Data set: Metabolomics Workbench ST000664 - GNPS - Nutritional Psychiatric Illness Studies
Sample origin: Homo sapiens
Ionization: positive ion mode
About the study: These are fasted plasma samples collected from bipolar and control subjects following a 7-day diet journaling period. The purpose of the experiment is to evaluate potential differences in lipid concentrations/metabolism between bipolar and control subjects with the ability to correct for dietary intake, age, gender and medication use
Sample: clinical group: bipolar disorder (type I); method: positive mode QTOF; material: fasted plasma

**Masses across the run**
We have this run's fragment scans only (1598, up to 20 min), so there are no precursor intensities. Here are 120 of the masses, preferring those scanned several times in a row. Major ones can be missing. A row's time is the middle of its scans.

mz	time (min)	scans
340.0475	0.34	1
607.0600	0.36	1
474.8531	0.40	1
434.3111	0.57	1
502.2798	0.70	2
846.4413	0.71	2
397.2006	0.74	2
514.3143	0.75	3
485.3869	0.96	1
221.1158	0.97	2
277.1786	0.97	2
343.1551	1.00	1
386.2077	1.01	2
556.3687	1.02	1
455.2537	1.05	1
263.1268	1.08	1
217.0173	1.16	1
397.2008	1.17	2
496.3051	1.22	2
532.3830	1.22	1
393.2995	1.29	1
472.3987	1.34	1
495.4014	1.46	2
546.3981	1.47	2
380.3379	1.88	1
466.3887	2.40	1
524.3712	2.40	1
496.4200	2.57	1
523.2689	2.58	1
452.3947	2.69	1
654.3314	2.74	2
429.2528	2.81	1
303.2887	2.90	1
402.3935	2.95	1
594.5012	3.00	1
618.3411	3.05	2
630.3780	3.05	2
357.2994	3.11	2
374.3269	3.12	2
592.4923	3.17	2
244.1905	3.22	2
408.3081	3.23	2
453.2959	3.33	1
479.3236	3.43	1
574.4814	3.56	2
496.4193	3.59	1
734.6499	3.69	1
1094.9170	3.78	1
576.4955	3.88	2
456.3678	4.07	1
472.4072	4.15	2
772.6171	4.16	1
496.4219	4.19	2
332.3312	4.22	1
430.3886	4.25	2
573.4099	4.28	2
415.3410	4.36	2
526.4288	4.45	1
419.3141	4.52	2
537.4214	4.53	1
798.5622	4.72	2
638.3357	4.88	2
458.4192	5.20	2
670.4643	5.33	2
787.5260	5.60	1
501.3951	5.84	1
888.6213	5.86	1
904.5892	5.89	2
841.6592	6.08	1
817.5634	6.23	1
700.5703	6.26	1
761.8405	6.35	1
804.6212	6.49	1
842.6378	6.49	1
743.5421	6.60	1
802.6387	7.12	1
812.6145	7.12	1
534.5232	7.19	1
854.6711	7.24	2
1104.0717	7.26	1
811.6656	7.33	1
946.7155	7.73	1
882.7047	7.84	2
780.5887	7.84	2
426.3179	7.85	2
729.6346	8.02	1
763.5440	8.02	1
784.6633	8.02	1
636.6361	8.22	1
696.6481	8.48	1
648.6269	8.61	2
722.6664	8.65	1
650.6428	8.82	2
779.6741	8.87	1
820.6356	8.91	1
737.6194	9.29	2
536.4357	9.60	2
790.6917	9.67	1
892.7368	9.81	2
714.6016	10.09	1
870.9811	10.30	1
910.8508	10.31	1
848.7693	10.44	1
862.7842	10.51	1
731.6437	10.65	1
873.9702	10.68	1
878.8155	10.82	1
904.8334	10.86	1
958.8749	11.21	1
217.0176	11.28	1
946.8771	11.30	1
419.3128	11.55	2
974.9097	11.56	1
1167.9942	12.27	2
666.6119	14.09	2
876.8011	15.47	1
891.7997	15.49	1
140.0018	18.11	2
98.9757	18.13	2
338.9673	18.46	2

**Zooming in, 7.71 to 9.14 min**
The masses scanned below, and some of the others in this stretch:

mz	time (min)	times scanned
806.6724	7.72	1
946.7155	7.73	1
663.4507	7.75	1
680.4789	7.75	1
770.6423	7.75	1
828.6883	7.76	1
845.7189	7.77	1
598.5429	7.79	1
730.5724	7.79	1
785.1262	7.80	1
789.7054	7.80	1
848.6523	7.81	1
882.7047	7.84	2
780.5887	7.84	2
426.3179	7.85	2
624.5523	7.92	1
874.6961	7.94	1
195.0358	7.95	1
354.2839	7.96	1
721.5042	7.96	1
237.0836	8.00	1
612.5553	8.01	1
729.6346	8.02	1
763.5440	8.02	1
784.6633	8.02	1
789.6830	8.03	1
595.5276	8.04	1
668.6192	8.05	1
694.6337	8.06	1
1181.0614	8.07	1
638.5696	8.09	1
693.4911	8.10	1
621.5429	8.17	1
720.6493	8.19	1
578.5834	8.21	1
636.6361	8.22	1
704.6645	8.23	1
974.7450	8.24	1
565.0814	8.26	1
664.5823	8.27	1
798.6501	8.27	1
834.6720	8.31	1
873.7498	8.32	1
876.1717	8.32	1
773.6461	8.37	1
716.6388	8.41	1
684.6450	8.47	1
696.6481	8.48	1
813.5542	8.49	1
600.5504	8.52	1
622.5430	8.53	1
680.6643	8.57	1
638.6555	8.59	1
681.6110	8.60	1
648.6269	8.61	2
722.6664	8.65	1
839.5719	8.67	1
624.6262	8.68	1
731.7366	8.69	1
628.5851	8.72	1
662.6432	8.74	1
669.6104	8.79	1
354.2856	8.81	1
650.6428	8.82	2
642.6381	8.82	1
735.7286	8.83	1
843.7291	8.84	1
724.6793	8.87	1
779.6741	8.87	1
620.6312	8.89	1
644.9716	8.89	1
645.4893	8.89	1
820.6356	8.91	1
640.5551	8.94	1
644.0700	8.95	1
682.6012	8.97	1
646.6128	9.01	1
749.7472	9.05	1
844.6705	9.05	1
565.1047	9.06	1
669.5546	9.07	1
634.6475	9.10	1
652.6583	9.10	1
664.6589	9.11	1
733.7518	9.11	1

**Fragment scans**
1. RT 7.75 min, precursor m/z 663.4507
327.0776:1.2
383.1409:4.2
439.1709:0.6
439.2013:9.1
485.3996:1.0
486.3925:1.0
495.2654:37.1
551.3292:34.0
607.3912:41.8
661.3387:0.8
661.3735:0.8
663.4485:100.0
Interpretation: Level 2: Tris(2,4-di-tert-butylphenyl)phosphate | C42H63O4P | [M+H]+ | CC(C)(C)c1ccc(OP(=O)(Oc2ccc(C(C)(C)C)cc2C(C)(C)C)Oc2ccc(C(C)(C)C)cc2C(C)(C)C)c(C(C)(C)C)c1. Belongs to Organic acids and derivatives / Organic phosphoric acids and derivatives.
Annotated peaks: 663.4485 = C42H64O4P+ (precursor); 607.3912 = C38H56O4P+ loss of C4H8; 551.3292 = C34H48O4P+ loss of C8H16; 495.2654 = C30H40O4P+ loss of C12H24; 439.2013 = C26H32O4P+; 383.1409 = C22H24O4P+

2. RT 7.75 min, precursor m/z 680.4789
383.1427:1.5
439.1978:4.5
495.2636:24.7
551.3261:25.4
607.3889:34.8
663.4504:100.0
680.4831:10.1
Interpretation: Comes out with scan 1, and the two masses fit one molecule, C42H63O4P, as [M+H]+ there and [M+NH4]+ here. [M+NH4]+ of C42H63O4P, probably Tris(2,4-di-tert-butylphenyl)phosphate, CC(C)(C)c1ccc(OP(=O)(Oc2ccc(C(C)(C)C)cc2C(C)(C)C)Oc2ccc(C(C)(C)C)cc2C(C)(C)C)c(C(C)(C)C)c1. (p = 0.73). Likely class: Organic phosphoric acids and derivatives.
Possible structures for C42H63O4P [M+NH4]+ (probability): Tris(2,4-di-tert-butylphenyl)phosphate, CC(C)(C)c1ccc(OP(=O)(Oc2ccc(C(C)(C)C)cc2C(C)(C)C)Oc2ccc(C(C)(C)C)cc2C(C)(C)C)c(C(C)(C)C)c1 (73%); tris(3,5-ditert-butylphenyl) phosphate, CC(C)(C)c1cc(OP(=O)(Oc2cc(C(C)(C)C)cc(C(C)(C)C)c2)Oc2cc(C(C)(C)C)cc(C(C)(C)C)c2)cc(C(C)(C)C)c1 (4%); none of these (23%)
Annotated peaks: 680.4831 = C42H67NO4P+ (precursor); 663.4504 = C42H64O4P+ loss of NH3; 607.3889 = C38H56O4P+ loss of C4H11N; 551.3261 = C34H48O4P+ loss of C8H19N; 495.2636 = C30H40O4P+ loss of C12H27N

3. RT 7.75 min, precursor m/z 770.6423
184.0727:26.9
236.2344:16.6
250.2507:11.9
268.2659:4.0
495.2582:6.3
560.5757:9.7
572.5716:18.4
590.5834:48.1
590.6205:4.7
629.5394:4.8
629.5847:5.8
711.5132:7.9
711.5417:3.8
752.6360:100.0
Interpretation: Best ion formula, uncertain: C45H88NO8+.

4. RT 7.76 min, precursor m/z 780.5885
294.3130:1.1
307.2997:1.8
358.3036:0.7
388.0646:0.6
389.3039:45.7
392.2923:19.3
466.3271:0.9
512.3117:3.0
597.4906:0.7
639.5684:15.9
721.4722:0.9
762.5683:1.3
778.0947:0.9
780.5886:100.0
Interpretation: A weak lead: PE O-40:5, C45H82NO7P, [M+H]+. (p = 0.52).
Annotated peaks: 780.5886 = C45H83NO7P+ (precursor); 512.3117 = C27H47NO6P+; 392.2923 = C20H43NO4P+; 389.3039 = C25H41O3+

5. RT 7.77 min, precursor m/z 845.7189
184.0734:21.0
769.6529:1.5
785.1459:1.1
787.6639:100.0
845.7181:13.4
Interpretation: Best ion formula, uncertain: C48H97N2O9+. This ion alone may not settle the call. (p = 0.51).
Annotated peaks: 845.7181 = C48H97N2O9+ (precursor); 787.6639 = C46H91O9+ loss of C2H6N2

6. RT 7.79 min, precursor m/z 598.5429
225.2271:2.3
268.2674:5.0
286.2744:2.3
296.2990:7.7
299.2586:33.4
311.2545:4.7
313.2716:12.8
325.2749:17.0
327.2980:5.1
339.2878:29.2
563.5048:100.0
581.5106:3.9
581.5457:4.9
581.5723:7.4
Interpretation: Likely formula C36H68O5 ([M+NH4]+, ion C36H72NO5+). (p = 0.98). Likely class: Glycerolipids.
Annotated peaks: 563.5048 = C36H67O4+ loss of H2O + NH3; 339.2878 = C21H39O3+; 325.2749 = C20H37O3+; 299.2586 = C18H35O3+

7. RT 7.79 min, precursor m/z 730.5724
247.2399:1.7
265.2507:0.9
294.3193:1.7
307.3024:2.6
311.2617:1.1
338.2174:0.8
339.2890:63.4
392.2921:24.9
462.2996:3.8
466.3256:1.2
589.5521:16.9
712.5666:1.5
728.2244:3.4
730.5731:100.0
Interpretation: A weak lead: PE O-36:2, C41H80NO7P, [M+H]+. (p = 0.55).
Annotated peaks: 730.5731 = C41H81NO7P+ (precursor); 462.2996 = C23H45NO6P+; 392.2921 = C20H43NO4P+; 339.2890 = C21H39O3+; 307.3024 = C21H39O+

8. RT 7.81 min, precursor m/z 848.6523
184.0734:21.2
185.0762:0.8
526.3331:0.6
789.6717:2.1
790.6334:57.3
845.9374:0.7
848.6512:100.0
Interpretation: Best ion formula, uncertain: C50H91NO7P+. A better scan would help confirm this.

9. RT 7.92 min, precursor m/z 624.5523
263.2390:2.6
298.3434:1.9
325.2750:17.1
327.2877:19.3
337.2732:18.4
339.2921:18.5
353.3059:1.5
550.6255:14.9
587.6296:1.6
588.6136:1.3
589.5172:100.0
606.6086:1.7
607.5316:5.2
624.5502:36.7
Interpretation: Likely formula C38H70O5 ([M+NH4]+, ion C38H74NO5+). (p = 0.98). Likely class: Glycerolipids.
Annotated peaks: 607.5316 = C38H71O5+ loss of NH3; 589.5172 = C38H69O4+ loss of H2O + NH3; 339.2921 = C21H39O3+; 337.2732 = C21H37O3+; 325.2750 = C20H37O3+

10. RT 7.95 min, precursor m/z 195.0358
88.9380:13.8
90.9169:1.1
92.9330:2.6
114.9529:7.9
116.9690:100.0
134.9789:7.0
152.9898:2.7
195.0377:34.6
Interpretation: Likely inorganic or metal-containing ion. (p = 0.80)

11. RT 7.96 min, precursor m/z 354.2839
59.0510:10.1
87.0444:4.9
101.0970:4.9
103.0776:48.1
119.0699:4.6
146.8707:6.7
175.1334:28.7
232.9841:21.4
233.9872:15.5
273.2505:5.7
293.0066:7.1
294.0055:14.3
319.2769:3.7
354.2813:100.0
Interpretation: Fragments with one fitting formula: 119.0699 C5H11O3+, 101.0970 C6H13O+, 87.0444 C4H7O2+.

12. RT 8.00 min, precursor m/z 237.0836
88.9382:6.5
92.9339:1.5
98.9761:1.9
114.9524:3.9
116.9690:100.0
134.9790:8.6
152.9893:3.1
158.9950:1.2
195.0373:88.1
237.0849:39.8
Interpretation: Likely inorganic or metal-containing ion. (p = 0.93)

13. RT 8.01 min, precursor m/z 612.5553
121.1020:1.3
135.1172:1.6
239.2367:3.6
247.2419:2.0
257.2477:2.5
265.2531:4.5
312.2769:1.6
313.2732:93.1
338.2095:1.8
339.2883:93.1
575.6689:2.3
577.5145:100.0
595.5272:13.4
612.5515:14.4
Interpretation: The fragments point to diacylglycerol: DG 16:0_18:1, C37H70O5, [M+NH4]+.
Annotated peaks: 612.5515 = C37H74NO5+ (precursor); 595.5272 = C37H71O5+ loss of NH3; 339.2883 = C21H39O3+; 313.2732 = C19H37O3+; 265.2531 = C18H33O+

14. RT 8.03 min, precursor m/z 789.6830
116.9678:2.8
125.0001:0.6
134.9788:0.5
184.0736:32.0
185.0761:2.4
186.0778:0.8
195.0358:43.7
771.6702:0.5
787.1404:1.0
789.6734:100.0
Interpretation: [M+H]+ of SM 40:0;O2, C45H93N2O6P (rule-based lipid annotation). Sum composition; the individual chains are not resolved.
Annotated peaks: 184.0736 = C5H15NO4P+

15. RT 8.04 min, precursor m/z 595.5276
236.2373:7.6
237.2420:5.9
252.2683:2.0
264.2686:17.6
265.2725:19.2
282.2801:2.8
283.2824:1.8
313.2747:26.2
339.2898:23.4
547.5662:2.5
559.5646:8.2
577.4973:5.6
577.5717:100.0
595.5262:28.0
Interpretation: Appears at about the same time as scan 13, and together they fit one molecule, C37H70O5, as [M+NH4]+ there and [M+H]+ here. That would make the ion C37H71O5+.

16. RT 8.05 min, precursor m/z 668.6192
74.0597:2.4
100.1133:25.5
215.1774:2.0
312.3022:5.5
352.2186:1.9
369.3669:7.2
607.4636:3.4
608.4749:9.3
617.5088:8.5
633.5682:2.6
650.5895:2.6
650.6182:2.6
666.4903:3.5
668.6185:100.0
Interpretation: Best ion formula, uncertain: C41H82NO5+. A better scan would help confirm this.

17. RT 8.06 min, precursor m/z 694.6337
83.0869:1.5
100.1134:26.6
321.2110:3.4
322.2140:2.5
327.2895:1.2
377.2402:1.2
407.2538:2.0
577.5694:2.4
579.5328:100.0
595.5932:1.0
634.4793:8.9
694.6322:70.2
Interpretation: Best ion formula, uncertain: C43H84NO5+. (p = 0.70).
Annotated peaks: 694.6322 = C43H84NO5+ (precursor); 579.5328 = C37H71O4+ loss of C6H13NO; 100.1134 = C6H14N+

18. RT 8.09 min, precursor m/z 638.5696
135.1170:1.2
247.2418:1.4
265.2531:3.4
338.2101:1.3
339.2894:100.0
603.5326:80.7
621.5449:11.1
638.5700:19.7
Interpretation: DG 18:1_18:1, C39H72O5, [M+NH4]+; diacylglycerol by its class-specific fragments. Chain lengths come from the fragments; sn-positions and double-bond positions are open.
Annotated peaks: 638.5700 = C39H76NO5+ (precursor); 621.5449 = C39H73O5+ loss of NH3; 603.5326 = C39H71O4+ loss of H2O + NH3; 339.2894 = C21H39O3+

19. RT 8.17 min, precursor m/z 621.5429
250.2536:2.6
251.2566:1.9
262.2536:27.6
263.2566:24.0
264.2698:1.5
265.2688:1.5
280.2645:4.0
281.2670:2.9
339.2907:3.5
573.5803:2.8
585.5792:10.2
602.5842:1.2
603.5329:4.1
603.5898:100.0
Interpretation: Elutes with scan 18, and together they fit one molecule, C39H72O5, as [M+NH4]+ there and [M+H]+ here. That would make the ion C39H73O5+.

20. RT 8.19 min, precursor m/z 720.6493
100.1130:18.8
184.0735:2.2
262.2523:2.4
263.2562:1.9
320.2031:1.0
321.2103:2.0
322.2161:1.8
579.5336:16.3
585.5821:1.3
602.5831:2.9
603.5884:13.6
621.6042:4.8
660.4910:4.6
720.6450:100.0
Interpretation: Ranked ion formulas (unconfirmed): C45H86NO5+ 0.65. If C45H86NO5+: assigned ions: 603.5884 C44H75+, 585.5821 C37H77O4+, 579.5336 C37H71O4+, 262.2523 C18H32N+.

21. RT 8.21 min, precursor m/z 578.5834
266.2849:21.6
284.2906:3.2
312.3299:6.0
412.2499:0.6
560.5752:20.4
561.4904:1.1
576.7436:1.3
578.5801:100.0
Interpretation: Mass differences fit H2O to 560.5752. Ranked ion formulas (unconfirmed): C38H76NO2+ 0.94. If C38H76NO2+: assigned product ions: 560.5752 C38H74NO+, 266.2849 C18H36N+.

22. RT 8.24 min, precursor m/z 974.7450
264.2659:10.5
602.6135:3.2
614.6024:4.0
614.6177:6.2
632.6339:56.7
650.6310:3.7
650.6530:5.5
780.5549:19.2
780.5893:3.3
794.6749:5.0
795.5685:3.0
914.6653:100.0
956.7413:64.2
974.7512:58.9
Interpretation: Likely formula C54H103NO13 ([M+H]+, ion C54H104NO13+). (p = 0.96). Likely class: Sphingolipids.
Annotated peaks: 974.7512 = C54H104NO13+ (precursor); 956.7413 = C54H102NO12+ loss of H2O; 914.6653 = C51H94O13+•; 794.6749 = C44H92NO10+ loss of C10H12O3; 632.6339 = C42H82NO2+

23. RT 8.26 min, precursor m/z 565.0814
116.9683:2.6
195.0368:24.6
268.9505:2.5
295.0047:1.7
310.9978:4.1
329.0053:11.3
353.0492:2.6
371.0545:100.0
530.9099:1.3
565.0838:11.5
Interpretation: Ranked ion formulas (unconfirmed): C27H22N2O8PS+ 0.09.

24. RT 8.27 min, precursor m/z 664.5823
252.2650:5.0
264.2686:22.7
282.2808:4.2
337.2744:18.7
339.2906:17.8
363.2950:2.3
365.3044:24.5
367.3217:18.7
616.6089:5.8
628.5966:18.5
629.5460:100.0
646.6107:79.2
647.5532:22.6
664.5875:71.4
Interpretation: Best ion formula, uncertain: C41H78NO5+. A better scan would help confirm this.

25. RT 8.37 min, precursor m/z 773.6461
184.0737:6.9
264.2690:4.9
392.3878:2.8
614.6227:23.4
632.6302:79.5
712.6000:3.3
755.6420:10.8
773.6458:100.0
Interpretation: Mass differences fit H2O to 755.6420, C2H8NO4P to 632.6302.

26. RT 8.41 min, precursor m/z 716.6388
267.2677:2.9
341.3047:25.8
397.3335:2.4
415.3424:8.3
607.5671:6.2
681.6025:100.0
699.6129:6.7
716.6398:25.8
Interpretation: Likely formula C42H82O7 ([M+NH4]+, ion C42H86NO7+). (p = 0.99). Likely class: Glycerolipids.
Possible structures for C42H82O7 [M+NH4]+ (probability): CCCCCCCCCCCCCCCCCC(=O)OCC(O)COCC(O)COC(=O)CCCCCCCCCCCCCCCCC (12%); CCCCCCCCCCCCCCCCCC(=O)OCC(COCC(O)CO)OC(=O)CCCCCCCCCCCCCCCCC (7%); CCCCCCCCCCCCCCCCCC(=O)OC(CO)COCC(CO)OC(=O)CCCCCCCCCCCCCCCCC (6%); CCCCCCCCCCCCCCCCCC(=O)OCC(O)COCC(CO)OC(=O)CCCCCCCCCCCCCCCCC (4%); CCCCCCCCCCCCCCCCCC(=O)OCC(COC(=O)CCCCCCCCCCCCCCCCC)OCC(O)CO (in silico) (3%); none of these (68%)
Annotated peaks: 716.6398 = C42H86NO7+ (precursor); 699.6129 = C42H83O7+ loss of NH3; 681.6025 = C42H81O6+ loss of H2O + NH3; 607.5671 = C39H75O4+; 415.3424 = C24H47O5+; 341.3047 = C21H41O3+

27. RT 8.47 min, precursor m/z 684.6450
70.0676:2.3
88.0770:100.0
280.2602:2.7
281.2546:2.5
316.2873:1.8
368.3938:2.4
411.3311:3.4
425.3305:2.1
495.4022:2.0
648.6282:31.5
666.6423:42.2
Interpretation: A weak lead: Cer 42:0;O4, C42H85NO5, [M+H]+. A better scan would help confirm this. (p = 0.50).
Annotated peaks: 666.6423 = C42H84NO4+ loss of H2O; 648.6282 = C42H82NO3+ loss of 2 H2O; 88.0770 = C4H10NO+

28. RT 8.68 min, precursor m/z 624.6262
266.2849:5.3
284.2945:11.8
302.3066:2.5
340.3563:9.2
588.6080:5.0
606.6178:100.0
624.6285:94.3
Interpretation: C40H81NO3, seen as [M+H]+: Cer 40:0;O2. (ceramide).
Annotated peaks: 624.6285 = C40H82NO3+ (precursor); 606.6178 = C40H80NO2+ loss of H2O; 588.6080 = C40H78NO+ loss of 2 H2O; 340.3563 = C22H46NO+; 302.3066 = C18H40NO2+; 284.2945 = C18H38NO+; 266.2849 = C18H36N+

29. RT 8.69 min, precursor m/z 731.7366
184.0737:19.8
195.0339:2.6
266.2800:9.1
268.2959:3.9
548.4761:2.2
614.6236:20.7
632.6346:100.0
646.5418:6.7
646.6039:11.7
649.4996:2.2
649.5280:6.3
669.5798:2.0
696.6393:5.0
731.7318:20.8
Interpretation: Ranked ion formulas (unconfirmed): C48H95N2O2+ 0.23.

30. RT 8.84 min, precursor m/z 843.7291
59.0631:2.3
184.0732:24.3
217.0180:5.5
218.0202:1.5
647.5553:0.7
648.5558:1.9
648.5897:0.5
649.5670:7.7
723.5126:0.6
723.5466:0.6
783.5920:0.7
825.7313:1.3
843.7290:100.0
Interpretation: sphingomyelin; SM 44:1;O2; C49H99N2O6P; [M+H]+.
Annotated peaks: 843.7290 = C49H100N2O6P+ (precursor); 649.5670 = C36H78N2O5P+ loss of C13H22O; 184.0732 = C5H15NO4P+

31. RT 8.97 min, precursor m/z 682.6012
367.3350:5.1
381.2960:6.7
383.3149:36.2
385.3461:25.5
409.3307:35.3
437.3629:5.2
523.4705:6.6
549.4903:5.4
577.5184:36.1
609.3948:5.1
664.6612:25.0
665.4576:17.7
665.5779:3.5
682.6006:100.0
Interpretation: Best ion formula, uncertain: C41H80NO6+.
Annotated peaks: 682.6006 = C41H80NO6+ (precursor); 665.5779 = C41H77O6+ loss of NH3; 577.5184 = C37H69O4+ loss of C4H11NO2; 549.4903 = C35H65O4+ loss of C6H15NO2; 523.4705 = C33H63O4+ loss of C8H17NO2; 437.3629 = C27H49O4+; 409.3307 = C25H45O4+; 383.3149 = C23H43O4+; 367.3350 = C27H43+

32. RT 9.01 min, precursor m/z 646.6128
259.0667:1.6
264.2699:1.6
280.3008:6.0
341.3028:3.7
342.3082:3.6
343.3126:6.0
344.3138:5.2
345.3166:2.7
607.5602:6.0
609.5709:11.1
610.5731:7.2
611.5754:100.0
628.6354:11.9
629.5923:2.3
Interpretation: Mass differences fit H2O + NH3 to 611.5754. Ranked ion formulas (unconfirmed): C42H80NO3+ 0.65. If C42H80NO3+: fragment formulas: 611.5754 C42H75O2+, 280.3008 C19H38N+.

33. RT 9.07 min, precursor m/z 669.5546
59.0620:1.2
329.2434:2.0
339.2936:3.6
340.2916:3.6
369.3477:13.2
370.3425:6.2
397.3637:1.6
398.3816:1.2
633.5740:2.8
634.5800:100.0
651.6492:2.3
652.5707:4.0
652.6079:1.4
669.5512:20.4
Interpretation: Best ion formula, uncertain: C45H74NaO2+. This ion alone may not settle the call. Much of the strong signal is not assigned to this ion.

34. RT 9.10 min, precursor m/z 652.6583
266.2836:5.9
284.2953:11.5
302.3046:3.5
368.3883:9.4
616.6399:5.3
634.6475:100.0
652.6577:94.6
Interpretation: C42H85NO3, seen as [M+H]+: Cer 42:0;O2. Class: ceramide.
Annotated peaks: 652.6577 = C42H86NO3+ (precursor); 634.6475 = C42H84NO2+ loss of H2O; 616.6399 = C42H82NO+ loss of 2 H2O; 368.3883 = C24H50NO+; 302.3046 = C18H40NO2+; 284.2953 = C18H38NO+; 266.2836 = C18H36N+

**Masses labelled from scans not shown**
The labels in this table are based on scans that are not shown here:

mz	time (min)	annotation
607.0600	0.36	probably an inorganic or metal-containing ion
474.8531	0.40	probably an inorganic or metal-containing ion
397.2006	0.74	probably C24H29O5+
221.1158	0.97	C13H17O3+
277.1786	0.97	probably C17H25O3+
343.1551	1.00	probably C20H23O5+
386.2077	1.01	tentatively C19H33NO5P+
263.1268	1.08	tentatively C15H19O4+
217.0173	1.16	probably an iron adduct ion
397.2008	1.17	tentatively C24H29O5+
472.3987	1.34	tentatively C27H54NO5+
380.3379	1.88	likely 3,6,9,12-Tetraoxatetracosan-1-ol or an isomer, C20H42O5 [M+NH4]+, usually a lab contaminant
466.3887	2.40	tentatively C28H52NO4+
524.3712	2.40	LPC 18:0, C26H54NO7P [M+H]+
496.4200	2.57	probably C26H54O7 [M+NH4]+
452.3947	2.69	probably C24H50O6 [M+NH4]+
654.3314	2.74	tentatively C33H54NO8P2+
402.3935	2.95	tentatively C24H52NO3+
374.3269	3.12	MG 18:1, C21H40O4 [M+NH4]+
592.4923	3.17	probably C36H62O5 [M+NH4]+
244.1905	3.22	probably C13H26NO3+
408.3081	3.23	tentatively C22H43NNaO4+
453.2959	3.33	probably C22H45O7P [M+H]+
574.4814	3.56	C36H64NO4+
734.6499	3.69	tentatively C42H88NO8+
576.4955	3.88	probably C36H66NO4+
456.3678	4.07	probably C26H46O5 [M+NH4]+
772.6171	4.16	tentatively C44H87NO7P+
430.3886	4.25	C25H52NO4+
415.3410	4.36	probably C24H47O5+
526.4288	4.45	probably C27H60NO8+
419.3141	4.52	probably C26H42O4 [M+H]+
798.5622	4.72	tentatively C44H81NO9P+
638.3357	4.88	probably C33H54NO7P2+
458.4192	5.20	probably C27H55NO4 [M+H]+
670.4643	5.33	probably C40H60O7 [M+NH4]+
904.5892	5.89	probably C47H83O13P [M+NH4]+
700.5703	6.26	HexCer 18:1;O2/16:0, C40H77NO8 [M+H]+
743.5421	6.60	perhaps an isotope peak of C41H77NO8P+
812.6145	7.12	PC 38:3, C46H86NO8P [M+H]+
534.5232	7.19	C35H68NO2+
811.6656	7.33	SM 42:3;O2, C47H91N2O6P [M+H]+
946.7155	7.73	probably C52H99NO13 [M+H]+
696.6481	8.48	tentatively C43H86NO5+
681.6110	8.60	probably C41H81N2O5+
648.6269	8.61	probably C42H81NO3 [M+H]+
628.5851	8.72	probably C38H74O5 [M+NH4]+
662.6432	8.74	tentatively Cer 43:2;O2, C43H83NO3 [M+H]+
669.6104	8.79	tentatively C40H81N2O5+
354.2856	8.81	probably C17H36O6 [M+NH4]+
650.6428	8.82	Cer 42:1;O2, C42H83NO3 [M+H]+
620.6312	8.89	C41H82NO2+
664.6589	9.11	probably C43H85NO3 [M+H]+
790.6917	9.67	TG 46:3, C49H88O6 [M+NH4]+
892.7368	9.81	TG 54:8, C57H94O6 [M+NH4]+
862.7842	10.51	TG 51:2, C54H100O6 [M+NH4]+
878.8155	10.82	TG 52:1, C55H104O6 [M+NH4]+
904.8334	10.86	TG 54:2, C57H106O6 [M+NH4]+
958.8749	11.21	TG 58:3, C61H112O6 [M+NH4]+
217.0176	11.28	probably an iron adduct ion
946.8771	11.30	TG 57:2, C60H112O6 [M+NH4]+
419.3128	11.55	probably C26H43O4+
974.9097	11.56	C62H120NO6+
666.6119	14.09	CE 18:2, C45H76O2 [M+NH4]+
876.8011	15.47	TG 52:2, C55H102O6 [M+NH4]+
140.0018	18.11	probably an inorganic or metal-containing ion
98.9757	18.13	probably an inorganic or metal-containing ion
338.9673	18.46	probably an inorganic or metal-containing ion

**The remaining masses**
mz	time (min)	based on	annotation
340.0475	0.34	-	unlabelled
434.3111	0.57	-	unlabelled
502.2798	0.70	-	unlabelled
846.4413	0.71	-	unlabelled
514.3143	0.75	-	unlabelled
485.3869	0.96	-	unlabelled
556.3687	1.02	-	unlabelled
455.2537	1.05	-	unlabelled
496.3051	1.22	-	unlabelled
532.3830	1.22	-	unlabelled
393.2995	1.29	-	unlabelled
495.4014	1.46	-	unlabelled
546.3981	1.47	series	probably an ethoxylated polymer, one of a series 44.026 Da apart in neutral mass
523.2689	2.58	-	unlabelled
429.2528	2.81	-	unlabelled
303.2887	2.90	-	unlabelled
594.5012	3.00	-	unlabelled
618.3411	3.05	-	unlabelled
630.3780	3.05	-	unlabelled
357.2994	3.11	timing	probably [M+H]+ of the molecule that gives 374.3269 (MG 18:1)
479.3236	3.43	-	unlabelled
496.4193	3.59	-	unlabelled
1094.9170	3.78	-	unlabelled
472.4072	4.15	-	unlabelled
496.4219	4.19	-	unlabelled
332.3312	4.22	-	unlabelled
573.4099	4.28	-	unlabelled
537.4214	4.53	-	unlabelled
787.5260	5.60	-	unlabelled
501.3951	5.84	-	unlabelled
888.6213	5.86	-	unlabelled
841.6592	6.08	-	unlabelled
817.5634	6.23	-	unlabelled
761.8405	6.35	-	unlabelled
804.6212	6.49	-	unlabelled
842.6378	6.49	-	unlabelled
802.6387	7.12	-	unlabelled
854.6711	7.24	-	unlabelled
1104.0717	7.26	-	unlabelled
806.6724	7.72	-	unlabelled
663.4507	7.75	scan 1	putatively Tris(2,4-di-tert-butylphenyl)phosphate, C42H63O4P [M+H]+, usually a lab contaminant
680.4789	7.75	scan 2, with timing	probably [M+NH4]+ of the molecule that gives 663.4507 (putatively Tris(2,4-di-tert-butylphenyl)phosphate), usually a lab contaminant
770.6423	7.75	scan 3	tentatively C45H88NO8+
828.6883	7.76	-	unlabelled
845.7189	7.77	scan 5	tentatively C48H97N2O9+
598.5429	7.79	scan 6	probably C36H68O5 [M+NH4]+
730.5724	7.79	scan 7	tentatively PE O-36:2, C41H80NO7P [M+H]+
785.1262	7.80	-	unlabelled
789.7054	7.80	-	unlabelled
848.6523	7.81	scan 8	tentatively C50H91NO7P+
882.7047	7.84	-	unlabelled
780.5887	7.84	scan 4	tentatively PE O-40:5, C45H82NO7P [M+H]+
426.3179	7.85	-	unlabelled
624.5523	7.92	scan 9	probably C38H70O5 [M+NH4]+
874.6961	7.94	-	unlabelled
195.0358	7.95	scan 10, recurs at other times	probably an inorganic or metal-containing ion (perhaps background, or a peak's tail)
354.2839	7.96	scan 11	unlabelled
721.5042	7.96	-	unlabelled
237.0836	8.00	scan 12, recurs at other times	probably an inorganic or metal-containing ion (perhaps background, or a peak's tail)
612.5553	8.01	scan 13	DG 16:0_18:1, C37H70O5 [M+NH4]+
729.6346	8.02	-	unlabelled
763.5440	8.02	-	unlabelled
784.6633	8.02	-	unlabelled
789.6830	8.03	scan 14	SM 40:0;O2, C45H93N2O6P [M+H]+
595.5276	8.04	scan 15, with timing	probably [M+H]+ of the molecule that gives 612.5553 (DG 16:0_18:1)
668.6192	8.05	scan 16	tentatively C41H82NO5+
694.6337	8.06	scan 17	tentatively C43H84NO5+
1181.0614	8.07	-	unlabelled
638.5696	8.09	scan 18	DG 18:1_18:1, C39H72O5 [M+NH4]+
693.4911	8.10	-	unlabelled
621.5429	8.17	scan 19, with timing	probably [M+H]+ of the molecule that gives 638.5696 (DG 18:1_18:1)
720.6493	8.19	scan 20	unlabelled
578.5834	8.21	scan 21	unlabelled
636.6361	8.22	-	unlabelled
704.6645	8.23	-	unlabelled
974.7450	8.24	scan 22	probably C54H103NO13 [M+H]+
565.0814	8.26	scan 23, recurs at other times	unlabelled (perhaps background, or a peak's tail)
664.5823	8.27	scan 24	tentatively C41H78NO5+
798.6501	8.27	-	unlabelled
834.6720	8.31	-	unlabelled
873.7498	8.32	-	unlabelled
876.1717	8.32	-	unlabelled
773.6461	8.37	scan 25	unlabelled
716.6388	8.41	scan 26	probably C42H82O7 [M+NH4]+
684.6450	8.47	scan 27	tentatively Cer 42:0;O4, C42H85NO5 [M+H]+
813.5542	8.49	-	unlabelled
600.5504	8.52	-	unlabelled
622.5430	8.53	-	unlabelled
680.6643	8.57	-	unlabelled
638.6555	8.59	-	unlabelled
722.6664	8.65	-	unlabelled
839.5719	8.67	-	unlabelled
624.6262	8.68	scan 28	putatively Cer 40:0;O2, C40H81NO3 [M+H]+
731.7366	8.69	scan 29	unlabelled
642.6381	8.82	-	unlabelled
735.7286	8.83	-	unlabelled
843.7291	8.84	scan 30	SM 44:1;O2, C49H99N2O6P [M+H]+
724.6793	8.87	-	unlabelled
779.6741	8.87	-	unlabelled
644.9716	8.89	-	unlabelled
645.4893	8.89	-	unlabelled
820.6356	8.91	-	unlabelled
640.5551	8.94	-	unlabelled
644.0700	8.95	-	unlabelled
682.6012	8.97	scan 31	tentatively C41H80NO6+
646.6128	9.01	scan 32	unlabelled
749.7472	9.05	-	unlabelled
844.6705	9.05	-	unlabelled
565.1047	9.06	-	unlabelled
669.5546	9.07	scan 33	tentatively C45H74NaO2+ (the spectrum may be mixed)
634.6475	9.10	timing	probably [M+H-H2O]+ of the molecule that gives 652.6583 (putatively Cer 42:0;O2)
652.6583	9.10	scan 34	putatively Cer 42:0;O2, C42H85NO3 [M+H]+
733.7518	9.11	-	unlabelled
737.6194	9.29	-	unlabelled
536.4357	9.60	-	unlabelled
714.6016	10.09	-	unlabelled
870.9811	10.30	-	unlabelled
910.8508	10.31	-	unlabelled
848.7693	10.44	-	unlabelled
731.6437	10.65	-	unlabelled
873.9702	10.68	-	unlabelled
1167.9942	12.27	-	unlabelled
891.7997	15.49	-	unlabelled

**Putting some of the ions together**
- At 3.12 min, 2 masses probably come from one molecule, MG 18:1 (C21H40O4): 374.3269 [M+NH4]+ and 357.2994 [M+H]+.
- At 7.75 min, 2 masses probably come from one molecule, putatively Tris(2,4-di-tert-butylphenyl)phosphate (C42H63O4P), usually a lab contaminant: 663.4507 [M+H]+ and 680.4789 [M+NH4]+.
- At 8.01 min, 2 masses probably come from one molecule, DG 16:0_18:1 (C37H70O5): 612.5553 [M+NH4]+ and 595.5276 [M+H]+.
- At 8.09 min, 2 masses probably come from one molecule, DG 18:1_18:1 (C39H72O5): 638.5696 [M+NH4]+ and 621.5429 [M+H]+.
- At 9.10 min, 2 masses probably come from one molecule, putatively Cer 42:0;O2 (C42H85NO3): 652.6583 [M+H]+ and 634.6475 [M+H-H2O]+.